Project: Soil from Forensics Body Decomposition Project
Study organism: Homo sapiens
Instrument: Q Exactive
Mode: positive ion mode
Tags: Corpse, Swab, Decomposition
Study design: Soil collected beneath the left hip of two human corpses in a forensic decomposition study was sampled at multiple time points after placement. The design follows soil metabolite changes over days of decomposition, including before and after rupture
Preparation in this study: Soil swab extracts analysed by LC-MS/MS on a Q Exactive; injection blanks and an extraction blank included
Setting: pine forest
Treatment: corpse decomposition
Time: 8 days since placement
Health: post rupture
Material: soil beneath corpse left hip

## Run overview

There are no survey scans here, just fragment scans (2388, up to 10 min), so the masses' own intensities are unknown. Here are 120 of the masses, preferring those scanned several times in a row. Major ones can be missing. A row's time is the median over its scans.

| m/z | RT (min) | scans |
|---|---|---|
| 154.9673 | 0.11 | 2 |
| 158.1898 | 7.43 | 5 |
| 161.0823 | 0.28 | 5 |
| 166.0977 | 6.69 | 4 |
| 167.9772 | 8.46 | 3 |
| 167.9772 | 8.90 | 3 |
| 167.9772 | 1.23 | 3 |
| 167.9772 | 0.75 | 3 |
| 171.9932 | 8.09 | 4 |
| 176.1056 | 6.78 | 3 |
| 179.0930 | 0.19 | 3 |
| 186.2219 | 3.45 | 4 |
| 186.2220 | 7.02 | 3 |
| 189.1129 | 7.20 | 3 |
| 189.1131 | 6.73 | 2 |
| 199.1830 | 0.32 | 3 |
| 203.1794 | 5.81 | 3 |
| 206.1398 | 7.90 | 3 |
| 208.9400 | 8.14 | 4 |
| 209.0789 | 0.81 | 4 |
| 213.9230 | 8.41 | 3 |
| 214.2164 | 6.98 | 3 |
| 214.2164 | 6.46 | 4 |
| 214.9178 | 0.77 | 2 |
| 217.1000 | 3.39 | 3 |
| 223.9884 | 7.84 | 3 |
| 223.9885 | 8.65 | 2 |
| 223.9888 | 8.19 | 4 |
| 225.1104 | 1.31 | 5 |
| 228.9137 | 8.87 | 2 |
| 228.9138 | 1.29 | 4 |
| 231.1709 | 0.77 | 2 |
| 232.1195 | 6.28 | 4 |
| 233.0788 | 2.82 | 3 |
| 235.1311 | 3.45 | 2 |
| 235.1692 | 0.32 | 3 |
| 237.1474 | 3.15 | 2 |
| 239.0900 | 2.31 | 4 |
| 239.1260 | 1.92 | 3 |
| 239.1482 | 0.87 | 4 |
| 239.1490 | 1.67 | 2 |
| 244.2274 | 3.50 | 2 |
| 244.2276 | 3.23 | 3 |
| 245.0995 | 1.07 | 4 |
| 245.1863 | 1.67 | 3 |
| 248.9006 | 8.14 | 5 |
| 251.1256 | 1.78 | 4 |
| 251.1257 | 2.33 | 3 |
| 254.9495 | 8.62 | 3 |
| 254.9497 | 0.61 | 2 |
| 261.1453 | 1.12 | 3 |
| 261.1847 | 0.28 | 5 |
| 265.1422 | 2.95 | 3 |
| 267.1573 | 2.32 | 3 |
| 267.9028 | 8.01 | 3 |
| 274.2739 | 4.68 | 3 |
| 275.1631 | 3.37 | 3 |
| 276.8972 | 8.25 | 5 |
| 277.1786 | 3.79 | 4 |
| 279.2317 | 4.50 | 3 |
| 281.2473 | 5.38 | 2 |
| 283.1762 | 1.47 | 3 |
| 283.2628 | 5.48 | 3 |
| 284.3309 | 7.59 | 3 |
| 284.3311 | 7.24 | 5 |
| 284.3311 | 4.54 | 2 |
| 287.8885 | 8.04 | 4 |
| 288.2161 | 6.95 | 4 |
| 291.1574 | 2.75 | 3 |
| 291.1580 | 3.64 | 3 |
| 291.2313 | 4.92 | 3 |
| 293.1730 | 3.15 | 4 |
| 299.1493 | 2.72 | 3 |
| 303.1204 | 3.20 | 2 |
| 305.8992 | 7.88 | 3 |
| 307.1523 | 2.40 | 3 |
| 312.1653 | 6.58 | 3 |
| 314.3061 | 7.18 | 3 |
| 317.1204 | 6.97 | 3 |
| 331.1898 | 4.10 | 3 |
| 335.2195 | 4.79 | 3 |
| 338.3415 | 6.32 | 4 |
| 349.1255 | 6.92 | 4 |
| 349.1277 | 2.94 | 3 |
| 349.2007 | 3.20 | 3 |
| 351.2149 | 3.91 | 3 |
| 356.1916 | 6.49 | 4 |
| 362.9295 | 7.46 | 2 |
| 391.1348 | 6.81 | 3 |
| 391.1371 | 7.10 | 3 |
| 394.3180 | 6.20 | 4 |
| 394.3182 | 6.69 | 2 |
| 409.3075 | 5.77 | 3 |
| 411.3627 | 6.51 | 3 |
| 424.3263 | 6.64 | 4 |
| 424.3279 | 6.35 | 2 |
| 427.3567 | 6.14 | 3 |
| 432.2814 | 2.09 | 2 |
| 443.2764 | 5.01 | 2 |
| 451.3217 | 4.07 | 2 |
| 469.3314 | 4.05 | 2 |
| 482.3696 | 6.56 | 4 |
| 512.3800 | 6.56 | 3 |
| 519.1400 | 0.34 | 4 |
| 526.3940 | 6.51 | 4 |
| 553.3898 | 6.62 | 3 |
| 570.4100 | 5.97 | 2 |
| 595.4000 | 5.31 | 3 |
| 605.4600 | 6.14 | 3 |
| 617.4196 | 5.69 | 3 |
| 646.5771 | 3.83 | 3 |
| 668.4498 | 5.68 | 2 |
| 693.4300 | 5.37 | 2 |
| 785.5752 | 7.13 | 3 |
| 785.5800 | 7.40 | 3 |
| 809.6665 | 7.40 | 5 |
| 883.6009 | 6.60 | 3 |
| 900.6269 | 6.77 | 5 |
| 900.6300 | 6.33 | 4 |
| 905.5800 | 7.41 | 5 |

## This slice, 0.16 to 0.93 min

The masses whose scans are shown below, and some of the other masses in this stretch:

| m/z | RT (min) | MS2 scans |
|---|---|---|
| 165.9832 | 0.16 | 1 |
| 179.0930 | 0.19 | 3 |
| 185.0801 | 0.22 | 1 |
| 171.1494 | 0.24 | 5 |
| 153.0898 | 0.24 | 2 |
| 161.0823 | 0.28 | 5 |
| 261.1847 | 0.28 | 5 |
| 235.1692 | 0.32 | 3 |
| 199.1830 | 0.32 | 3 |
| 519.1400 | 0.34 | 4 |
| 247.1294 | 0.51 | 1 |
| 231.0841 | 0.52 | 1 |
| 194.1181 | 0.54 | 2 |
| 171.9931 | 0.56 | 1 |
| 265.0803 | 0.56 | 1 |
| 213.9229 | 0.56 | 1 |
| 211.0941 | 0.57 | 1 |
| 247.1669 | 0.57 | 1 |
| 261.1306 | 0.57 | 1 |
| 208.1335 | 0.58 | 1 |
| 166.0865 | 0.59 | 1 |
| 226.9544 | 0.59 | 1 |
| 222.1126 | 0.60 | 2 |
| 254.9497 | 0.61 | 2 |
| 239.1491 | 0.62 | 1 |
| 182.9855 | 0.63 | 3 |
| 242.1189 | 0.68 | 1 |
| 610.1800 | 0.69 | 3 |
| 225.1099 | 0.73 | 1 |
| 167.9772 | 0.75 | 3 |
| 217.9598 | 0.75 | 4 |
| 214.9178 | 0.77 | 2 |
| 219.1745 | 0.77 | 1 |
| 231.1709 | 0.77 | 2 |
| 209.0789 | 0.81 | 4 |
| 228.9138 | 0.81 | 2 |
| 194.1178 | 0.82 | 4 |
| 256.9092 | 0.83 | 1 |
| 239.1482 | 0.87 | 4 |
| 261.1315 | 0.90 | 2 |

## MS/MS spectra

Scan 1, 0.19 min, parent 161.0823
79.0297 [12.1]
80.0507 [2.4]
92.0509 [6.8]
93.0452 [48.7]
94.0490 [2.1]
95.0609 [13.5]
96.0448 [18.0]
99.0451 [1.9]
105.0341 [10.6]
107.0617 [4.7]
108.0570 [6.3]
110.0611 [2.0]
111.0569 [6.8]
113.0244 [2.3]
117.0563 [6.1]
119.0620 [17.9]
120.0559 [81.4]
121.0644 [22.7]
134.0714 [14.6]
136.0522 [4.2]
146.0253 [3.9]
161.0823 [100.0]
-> Ion formula C8H9N4+; adduct and structure open. Estimated probability 0.97.
Assigned peaks: 79.0297 C4H3N2+ | 93.0452 C5H5N2+ | 95.0609 C5H7N2+ | 120.0559 C6H6N3+ | 121.0644 C6H7N3+• | 134.0714 C7H8N3+ | 161.0823 C8H9N4+ (precursor)

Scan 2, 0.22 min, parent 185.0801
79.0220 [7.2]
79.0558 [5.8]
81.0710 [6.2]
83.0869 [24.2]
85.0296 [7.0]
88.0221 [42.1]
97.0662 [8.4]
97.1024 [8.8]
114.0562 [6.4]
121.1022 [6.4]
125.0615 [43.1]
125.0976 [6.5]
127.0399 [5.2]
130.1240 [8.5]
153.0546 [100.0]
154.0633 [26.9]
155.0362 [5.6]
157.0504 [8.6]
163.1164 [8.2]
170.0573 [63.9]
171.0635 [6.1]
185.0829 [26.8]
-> Ion C9H13O4+, likely [M+H]+ of C9H12O4; structure open. Estimated probability 0.97.
Assigned peaks: 81.0710 C6H9+ | 127.0399 C6H7O3+ | 153.0546 C8H9O3+ | 154.0633 C8H10O3+• | 157.0504 C7H9O4+ | 170.0573 C8H10O4+• | 185.0829 C9H13O4+ (precursor)

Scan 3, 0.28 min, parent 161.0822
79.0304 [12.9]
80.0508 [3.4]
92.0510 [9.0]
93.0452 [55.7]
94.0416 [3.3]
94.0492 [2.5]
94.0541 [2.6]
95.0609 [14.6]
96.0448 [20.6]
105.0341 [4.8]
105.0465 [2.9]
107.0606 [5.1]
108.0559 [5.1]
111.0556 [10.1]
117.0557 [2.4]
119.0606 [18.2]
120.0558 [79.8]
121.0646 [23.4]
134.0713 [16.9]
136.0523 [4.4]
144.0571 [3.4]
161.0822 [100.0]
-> Ion formula C8H9N4+; adduct and structure open. Estimated probability 0.97.
Assigned peaks: 93.0452 C5H5N2+ | 95.0609 C5H7N2+ | 107.0606 C6H7N2+ | 108.0559 C5H6N3+ | 119.0606 C7H7N2+ | 120.0558 C6H6N3+ | 121.0646 C6H7N3+• | 134.0713 C7H8N3+ | 161.0822 C8H9N4+ (precursor)

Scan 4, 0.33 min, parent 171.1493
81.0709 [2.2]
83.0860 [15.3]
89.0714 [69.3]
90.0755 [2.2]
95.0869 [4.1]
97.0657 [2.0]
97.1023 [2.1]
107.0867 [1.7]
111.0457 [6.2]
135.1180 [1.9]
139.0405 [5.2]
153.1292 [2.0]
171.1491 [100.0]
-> Ion C9H19N2O+, likely [M+H]+ of C9H18N2O; structure open. Estimated probability 0.91.
Possible structures for C9H18N2O [M+H]+ (probability): 3-Cyclohexyl-1,1-dimethylurea, CN(C)C(=O)NC1CCCCC1 0.25 | 1-Cyclohexyl-3-ethylurea, CCNC(=O)NC1CCCCC1 0.05 | none of these 0.70
Assigned peaks: 83.0860 C6H11+ | 89.0714 C3H9N2O+ | 171.1491 C9H19N2O+ (precursor)

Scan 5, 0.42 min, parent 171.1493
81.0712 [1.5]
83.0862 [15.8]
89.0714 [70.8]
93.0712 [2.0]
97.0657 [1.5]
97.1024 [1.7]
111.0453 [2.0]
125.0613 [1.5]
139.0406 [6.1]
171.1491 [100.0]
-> Ion C9H19N2O+, likely [M+H]+ of C9H18N2O; structure open. Estimated probability 0.91.
Possible structures for C9H18N2O [M+H]+ (probability): 3-Cyclohexyl-1,1-dimethylurea, CN(C)C(=O)NC1CCCCC1 0.25 | 1-Cyclohexyl-3-ethylurea, CCNC(=O)NC1CCCCC1 0.05 | none of these 0.70
Assigned peaks: 83.0862 C6H11+ | 89.0714 C3H9N2O+ | 171.1491 C9H19N2O+ (precursor)

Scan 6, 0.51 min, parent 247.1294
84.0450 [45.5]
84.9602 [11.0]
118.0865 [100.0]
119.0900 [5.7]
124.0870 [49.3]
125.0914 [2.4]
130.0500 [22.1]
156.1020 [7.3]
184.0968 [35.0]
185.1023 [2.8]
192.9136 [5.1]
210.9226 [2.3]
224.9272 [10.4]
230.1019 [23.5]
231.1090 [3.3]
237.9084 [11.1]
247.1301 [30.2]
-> Ion C10H19N2O5+, likely [M+H]+ of C10H18N2O5; structure open. Estimated probability 0.99.
Possible structures for C10H18N2O5 [M+H]+ (probability): gamma-glutamylvaline, CC(C)C(NC(=O)CCC(N)C(=O)O)C(=O)O 0.22 | 2-amino-5-[[(1S)-1-carboxybutyl]amino]-5-oxopentanoic acid, CCCC(NC(=O)CCC(N)C(=O)O)C(=O)O 0.15 | none of these 0.63
Assigned peaks: 84.0450 C4H6NO+ | 118.0865 C5H12NO2+ | 130.0500 C5H8NO3+ | 156.1020 C8H14NO2+ | 184.0968 C9H14NO3+ | 230.1019 C10H16NO5+ | 247.1301 C10H19N2O5+ (precursor)

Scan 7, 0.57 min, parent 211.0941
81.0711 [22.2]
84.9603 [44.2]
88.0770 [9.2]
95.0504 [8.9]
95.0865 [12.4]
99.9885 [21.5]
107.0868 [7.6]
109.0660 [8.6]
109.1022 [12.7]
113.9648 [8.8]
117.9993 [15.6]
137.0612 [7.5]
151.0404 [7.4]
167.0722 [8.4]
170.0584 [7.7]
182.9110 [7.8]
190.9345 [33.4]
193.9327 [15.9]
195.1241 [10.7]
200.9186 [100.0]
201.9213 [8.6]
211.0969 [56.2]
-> Fragments with one fitting formula: 109.1022 C8H13+, 95.0865 C7H11+.

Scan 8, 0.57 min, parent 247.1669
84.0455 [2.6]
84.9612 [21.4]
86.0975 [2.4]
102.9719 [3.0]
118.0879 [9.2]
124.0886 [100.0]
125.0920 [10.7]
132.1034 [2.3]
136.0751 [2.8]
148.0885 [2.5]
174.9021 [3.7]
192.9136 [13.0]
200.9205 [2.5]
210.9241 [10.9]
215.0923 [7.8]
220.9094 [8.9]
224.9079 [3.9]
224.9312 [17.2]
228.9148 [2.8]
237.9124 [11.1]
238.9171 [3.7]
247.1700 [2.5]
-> Best ion formula, uncertain: C12H19N6+. Much of the strong signal is not assigned to this ion.

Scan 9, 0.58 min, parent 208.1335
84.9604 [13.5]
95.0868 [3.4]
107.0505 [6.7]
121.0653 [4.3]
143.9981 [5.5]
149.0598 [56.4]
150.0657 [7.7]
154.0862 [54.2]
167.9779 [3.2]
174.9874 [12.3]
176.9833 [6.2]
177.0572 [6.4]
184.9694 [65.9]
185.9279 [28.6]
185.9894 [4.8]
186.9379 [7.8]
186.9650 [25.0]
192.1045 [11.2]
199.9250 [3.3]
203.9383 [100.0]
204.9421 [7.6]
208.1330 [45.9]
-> Best ion formula, uncertain: C12H18NO2+. Much of the strong signal is not assigned to this ion.

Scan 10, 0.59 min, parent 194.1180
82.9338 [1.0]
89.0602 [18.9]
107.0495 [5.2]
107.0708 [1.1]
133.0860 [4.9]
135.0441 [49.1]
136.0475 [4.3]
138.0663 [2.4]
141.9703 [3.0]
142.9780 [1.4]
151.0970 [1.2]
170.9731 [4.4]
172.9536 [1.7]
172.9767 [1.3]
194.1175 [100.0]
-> Ion formula C11H16NO2+; adduct and structure open. Estimated probability 0.99.
Assigned peaks: 107.0495 C7H7O+ | 135.0441 C8H7O2+ | 194.1175 C11H16NO2+ (precursor)

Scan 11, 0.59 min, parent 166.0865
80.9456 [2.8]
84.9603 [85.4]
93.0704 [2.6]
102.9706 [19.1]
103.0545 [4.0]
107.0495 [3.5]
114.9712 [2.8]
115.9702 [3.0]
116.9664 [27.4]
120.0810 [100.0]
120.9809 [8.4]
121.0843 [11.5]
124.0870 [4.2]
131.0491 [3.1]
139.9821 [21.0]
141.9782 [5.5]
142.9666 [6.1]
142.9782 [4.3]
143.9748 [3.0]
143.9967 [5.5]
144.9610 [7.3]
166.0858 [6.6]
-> Tentatively Phenylalanine, NC(Cc1ccccc1)C(=O)O or a related isomer (C9H11NO2, [M+H]+). Much of the strong signal is not assigned to this ion.

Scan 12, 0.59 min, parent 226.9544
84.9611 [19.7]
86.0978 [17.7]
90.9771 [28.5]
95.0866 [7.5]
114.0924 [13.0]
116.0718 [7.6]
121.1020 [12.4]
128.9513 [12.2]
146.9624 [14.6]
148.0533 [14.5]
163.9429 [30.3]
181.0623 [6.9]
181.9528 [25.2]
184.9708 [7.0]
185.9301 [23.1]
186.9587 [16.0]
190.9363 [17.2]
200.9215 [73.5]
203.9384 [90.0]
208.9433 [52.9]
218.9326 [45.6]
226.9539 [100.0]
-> Reads as salt cluster ion. Estimated probability 0.80.

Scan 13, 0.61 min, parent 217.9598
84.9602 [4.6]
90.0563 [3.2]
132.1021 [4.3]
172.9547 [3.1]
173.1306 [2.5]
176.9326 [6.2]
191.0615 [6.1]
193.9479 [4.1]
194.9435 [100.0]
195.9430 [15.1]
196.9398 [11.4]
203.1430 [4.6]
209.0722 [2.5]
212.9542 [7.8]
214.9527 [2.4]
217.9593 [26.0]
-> Reads as inorganic or metal-containing ion. Estimated probability 0.80.

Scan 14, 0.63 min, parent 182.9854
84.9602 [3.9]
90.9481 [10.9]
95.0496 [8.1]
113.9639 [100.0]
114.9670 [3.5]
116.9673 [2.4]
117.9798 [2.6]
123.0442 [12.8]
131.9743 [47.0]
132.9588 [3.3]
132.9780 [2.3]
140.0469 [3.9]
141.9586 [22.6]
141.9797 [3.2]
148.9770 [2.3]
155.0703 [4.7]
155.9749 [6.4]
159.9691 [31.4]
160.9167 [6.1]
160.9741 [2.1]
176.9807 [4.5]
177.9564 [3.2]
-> Reads as inorganic or metal-containing ion. Estimated probability 0.80.

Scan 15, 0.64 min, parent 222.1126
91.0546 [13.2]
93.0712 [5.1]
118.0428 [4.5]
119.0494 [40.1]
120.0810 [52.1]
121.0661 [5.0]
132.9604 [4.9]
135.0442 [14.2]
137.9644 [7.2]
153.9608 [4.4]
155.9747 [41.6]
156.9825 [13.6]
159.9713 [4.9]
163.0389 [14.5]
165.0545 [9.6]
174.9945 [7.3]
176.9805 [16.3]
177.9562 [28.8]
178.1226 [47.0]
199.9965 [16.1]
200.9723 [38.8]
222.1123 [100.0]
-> Ion C12H16NO3+, likely [M+H]+ of C12H15NO3; structure open. Estimated probability 0.94.
Assigned peaks: 91.0546 C7H7+ | 119.0494 C8H7O+ | 120.0810 C8H10N+ | 135.0442 C8H7O2+ | 163.0389 C9H7O3+ | 165.0545 C9H9O3+ | 178.1226 C11H16NO+ | 222.1123 C12H16NO3+ (precursor)

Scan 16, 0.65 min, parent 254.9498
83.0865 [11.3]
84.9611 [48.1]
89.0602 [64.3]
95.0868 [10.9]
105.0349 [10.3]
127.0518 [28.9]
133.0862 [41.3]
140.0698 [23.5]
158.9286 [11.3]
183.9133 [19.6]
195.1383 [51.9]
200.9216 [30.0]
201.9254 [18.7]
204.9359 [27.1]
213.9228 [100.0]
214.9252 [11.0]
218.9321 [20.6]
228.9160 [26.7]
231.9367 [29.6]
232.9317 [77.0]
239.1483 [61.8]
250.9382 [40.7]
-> Reads as inorganic or metal-containing ion. Estimated probability 0.80.

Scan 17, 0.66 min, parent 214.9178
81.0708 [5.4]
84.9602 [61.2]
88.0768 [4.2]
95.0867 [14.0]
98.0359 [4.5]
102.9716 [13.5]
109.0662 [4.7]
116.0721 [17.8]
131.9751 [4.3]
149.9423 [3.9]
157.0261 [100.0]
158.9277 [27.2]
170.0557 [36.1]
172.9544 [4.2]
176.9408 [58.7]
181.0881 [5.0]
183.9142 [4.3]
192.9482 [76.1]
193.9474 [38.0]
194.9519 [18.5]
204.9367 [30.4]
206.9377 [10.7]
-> Reads as inorganic or metal-containing ion. Estimated probability 0.80.

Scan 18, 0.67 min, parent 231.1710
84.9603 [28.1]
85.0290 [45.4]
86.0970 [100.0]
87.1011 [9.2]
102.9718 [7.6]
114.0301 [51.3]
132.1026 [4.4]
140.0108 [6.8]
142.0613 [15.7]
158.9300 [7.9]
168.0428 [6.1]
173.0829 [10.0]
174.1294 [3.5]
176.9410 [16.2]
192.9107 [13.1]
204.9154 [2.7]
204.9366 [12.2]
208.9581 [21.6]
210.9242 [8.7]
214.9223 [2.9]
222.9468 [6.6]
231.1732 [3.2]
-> Ion C11H23N2O3+, likely [M+H]+ of C11H22N2O3; structure open.

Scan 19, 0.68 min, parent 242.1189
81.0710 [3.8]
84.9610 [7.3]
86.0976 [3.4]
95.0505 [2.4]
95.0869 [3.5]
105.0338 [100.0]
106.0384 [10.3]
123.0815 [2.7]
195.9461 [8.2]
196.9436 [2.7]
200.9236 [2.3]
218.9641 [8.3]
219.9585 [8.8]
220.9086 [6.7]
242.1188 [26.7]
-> Best ion formula, uncertain: C15H16NO2+. A better scan would help confirm this. Estimated probability 0.72.
Assigned peaks: 105.0338 C7H5O+ | 242.1188 C15H16NO2+ (precursor)

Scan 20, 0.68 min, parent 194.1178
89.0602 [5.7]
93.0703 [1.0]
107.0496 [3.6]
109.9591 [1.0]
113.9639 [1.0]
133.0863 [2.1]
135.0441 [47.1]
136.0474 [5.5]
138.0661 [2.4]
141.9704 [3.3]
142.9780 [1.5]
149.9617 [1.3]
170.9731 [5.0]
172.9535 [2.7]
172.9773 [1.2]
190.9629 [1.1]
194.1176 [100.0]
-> Ion formula C11H16NO2+; adduct and structure open. Estimated probability 0.99.
Assigned peaks: 107.0496 C7H7O+ | 135.0441 C8H7O2+ | 194.1176 C11H16NO2+ (precursor)

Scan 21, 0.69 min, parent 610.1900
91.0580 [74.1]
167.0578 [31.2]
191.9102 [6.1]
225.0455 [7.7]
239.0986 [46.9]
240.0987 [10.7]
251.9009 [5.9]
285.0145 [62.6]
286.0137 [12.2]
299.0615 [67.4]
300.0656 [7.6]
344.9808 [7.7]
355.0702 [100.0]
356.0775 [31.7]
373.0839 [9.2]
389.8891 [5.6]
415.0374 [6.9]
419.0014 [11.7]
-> Reads as siloxane background ion. Estimated probability 0.95.

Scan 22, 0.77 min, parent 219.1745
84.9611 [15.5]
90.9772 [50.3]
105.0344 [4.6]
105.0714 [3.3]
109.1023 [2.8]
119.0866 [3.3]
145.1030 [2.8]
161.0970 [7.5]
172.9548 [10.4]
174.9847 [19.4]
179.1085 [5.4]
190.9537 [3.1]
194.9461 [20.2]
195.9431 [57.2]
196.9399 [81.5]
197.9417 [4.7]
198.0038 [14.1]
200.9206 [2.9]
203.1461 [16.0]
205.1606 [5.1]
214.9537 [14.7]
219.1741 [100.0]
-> Best ion formula, uncertain: C15H23O+. This spectrum alone may not be enough to confirm it. Much of the strong signal is not assigned to this ion.

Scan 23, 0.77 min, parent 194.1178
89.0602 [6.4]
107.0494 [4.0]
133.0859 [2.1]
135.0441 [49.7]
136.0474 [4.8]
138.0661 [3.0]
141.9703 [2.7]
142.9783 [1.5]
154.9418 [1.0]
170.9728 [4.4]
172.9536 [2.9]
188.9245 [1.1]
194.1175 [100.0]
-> Ion formula C11H16NO2+; adduct and structure open. Estimated probability 0.99.
Assigned peaks: 107.0494 C7H7O+ | 135.0441 C8H7O2+ | 194.1175 C11H16NO2+ (precursor)

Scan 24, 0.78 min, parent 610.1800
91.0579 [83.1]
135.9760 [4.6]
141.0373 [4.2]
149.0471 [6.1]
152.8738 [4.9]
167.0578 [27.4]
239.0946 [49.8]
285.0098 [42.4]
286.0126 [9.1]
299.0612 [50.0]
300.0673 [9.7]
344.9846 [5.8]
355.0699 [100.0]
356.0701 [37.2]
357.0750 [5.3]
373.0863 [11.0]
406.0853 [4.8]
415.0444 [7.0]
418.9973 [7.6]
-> Reads as siloxane background ion. Estimated probability 0.95.

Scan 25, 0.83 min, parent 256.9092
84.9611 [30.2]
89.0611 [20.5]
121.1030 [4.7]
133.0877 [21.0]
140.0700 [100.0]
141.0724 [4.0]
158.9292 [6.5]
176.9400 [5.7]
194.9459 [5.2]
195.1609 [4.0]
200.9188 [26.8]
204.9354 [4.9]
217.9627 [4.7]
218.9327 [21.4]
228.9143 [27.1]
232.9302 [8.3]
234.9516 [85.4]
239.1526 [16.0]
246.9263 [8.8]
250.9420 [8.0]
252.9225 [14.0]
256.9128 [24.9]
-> Reads as inorganic or metal-containing ion. Estimated probability 0.80.

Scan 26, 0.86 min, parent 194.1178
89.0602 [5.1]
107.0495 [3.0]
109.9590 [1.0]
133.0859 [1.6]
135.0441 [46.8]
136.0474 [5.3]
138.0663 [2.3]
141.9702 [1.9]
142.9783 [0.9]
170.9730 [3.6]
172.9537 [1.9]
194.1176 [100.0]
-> Ion formula C11H16NO2+; adduct and structure open. Estimated probability 0.99.
Assigned peaks: 107.0495 C7H7O+ | 135.0441 C8H7O2+ | 194.1176 C11H16NO2+ (precursor)

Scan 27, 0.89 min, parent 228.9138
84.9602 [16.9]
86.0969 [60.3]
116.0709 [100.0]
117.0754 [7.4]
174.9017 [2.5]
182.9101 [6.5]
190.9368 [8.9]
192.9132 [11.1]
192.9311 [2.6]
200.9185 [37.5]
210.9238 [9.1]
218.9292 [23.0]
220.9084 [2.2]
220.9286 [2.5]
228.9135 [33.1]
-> Reads as inorganic or metal-containing ion. Estimated probability 0.80.

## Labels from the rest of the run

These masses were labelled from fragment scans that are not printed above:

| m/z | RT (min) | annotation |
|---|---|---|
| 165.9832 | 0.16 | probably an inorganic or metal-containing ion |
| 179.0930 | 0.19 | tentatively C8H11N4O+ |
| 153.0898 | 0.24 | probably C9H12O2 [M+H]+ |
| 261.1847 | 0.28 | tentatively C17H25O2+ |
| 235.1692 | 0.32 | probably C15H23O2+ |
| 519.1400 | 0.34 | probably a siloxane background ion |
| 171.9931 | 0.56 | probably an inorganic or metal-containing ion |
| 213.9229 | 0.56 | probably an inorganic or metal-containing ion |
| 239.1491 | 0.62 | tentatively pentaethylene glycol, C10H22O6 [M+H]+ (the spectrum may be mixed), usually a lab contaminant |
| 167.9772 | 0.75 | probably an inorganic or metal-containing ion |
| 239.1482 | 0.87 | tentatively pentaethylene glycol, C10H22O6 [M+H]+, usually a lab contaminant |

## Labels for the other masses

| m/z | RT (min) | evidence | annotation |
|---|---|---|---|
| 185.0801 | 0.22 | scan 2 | probably C9H12O4 [M+H]+ |
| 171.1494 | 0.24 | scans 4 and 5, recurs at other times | probably C9H18N2O [M+H]+ (perhaps background, or a peak's tail) |
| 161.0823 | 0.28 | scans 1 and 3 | C8H9N4+ |
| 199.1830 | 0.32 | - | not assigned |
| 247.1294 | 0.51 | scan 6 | probably C10H18N2O5 [M+H]+ |
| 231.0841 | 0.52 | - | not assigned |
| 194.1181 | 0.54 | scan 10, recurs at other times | C11H16NO2+ (perhaps background, or a peak's tail) |
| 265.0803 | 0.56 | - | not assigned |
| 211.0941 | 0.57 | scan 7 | not assigned |
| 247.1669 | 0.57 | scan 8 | tentatively C12H19N6+ (the spectrum may be mixed) |
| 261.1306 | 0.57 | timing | probably [M+Na]+ of the molecule that gives 239.1491 (tentatively pentaethylene glycol), usually a lab contaminant |
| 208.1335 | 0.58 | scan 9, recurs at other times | tentatively C12H18NO2+ (the spectrum may be mixed) (perhaps background, or a peak's tail) |
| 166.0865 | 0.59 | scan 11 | tentatively Phenylalanine or an isomer, C9H11NO2 [M+H]+ (the spectrum may be mixed) |
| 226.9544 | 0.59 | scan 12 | probably a salt cluster ion |
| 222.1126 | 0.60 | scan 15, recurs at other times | probably C12H15NO3 [M+H]+ (perhaps background, or a peak's tail) |
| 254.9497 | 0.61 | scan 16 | probably an inorganic or metal-containing ion |
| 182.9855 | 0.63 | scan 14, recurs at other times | probably an inorganic or metal-containing ion (perhaps background, or a peak's tail) |
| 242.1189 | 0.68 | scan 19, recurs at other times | tentatively C15H16NO2+ (perhaps background, or a peak's tail) |
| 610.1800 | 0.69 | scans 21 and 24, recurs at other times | probably a siloxane background ion (perhaps background, or a peak's tail) |
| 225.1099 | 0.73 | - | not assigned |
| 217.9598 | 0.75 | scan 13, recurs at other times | probably an inorganic or metal-containing ion (perhaps background, or a peak's tail) |
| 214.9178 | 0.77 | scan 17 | probably an inorganic or metal-containing ion |
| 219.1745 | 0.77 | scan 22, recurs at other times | tentatively C15H23O+ (the spectrum may be mixed) (perhaps background, or a peak's tail) |
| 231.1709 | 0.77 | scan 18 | probably C11H22N2O3 [M+H]+ |
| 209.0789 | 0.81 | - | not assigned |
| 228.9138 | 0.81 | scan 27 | probably an inorganic or metal-containing ion |
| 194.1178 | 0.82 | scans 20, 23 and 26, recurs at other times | C11H16NO2+ (perhaps background, or a peak's tail) |
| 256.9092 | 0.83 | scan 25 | probably an inorganic or metal-containing ion |
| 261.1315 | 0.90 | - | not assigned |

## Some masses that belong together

- At 0.62 min, 2 masses probably come from one molecule, tentatively pentaethylene glycol (C10H22O6), usually a lab contaminant: 239.1491 [M+H]+ and 261.1306 [M+Na]+.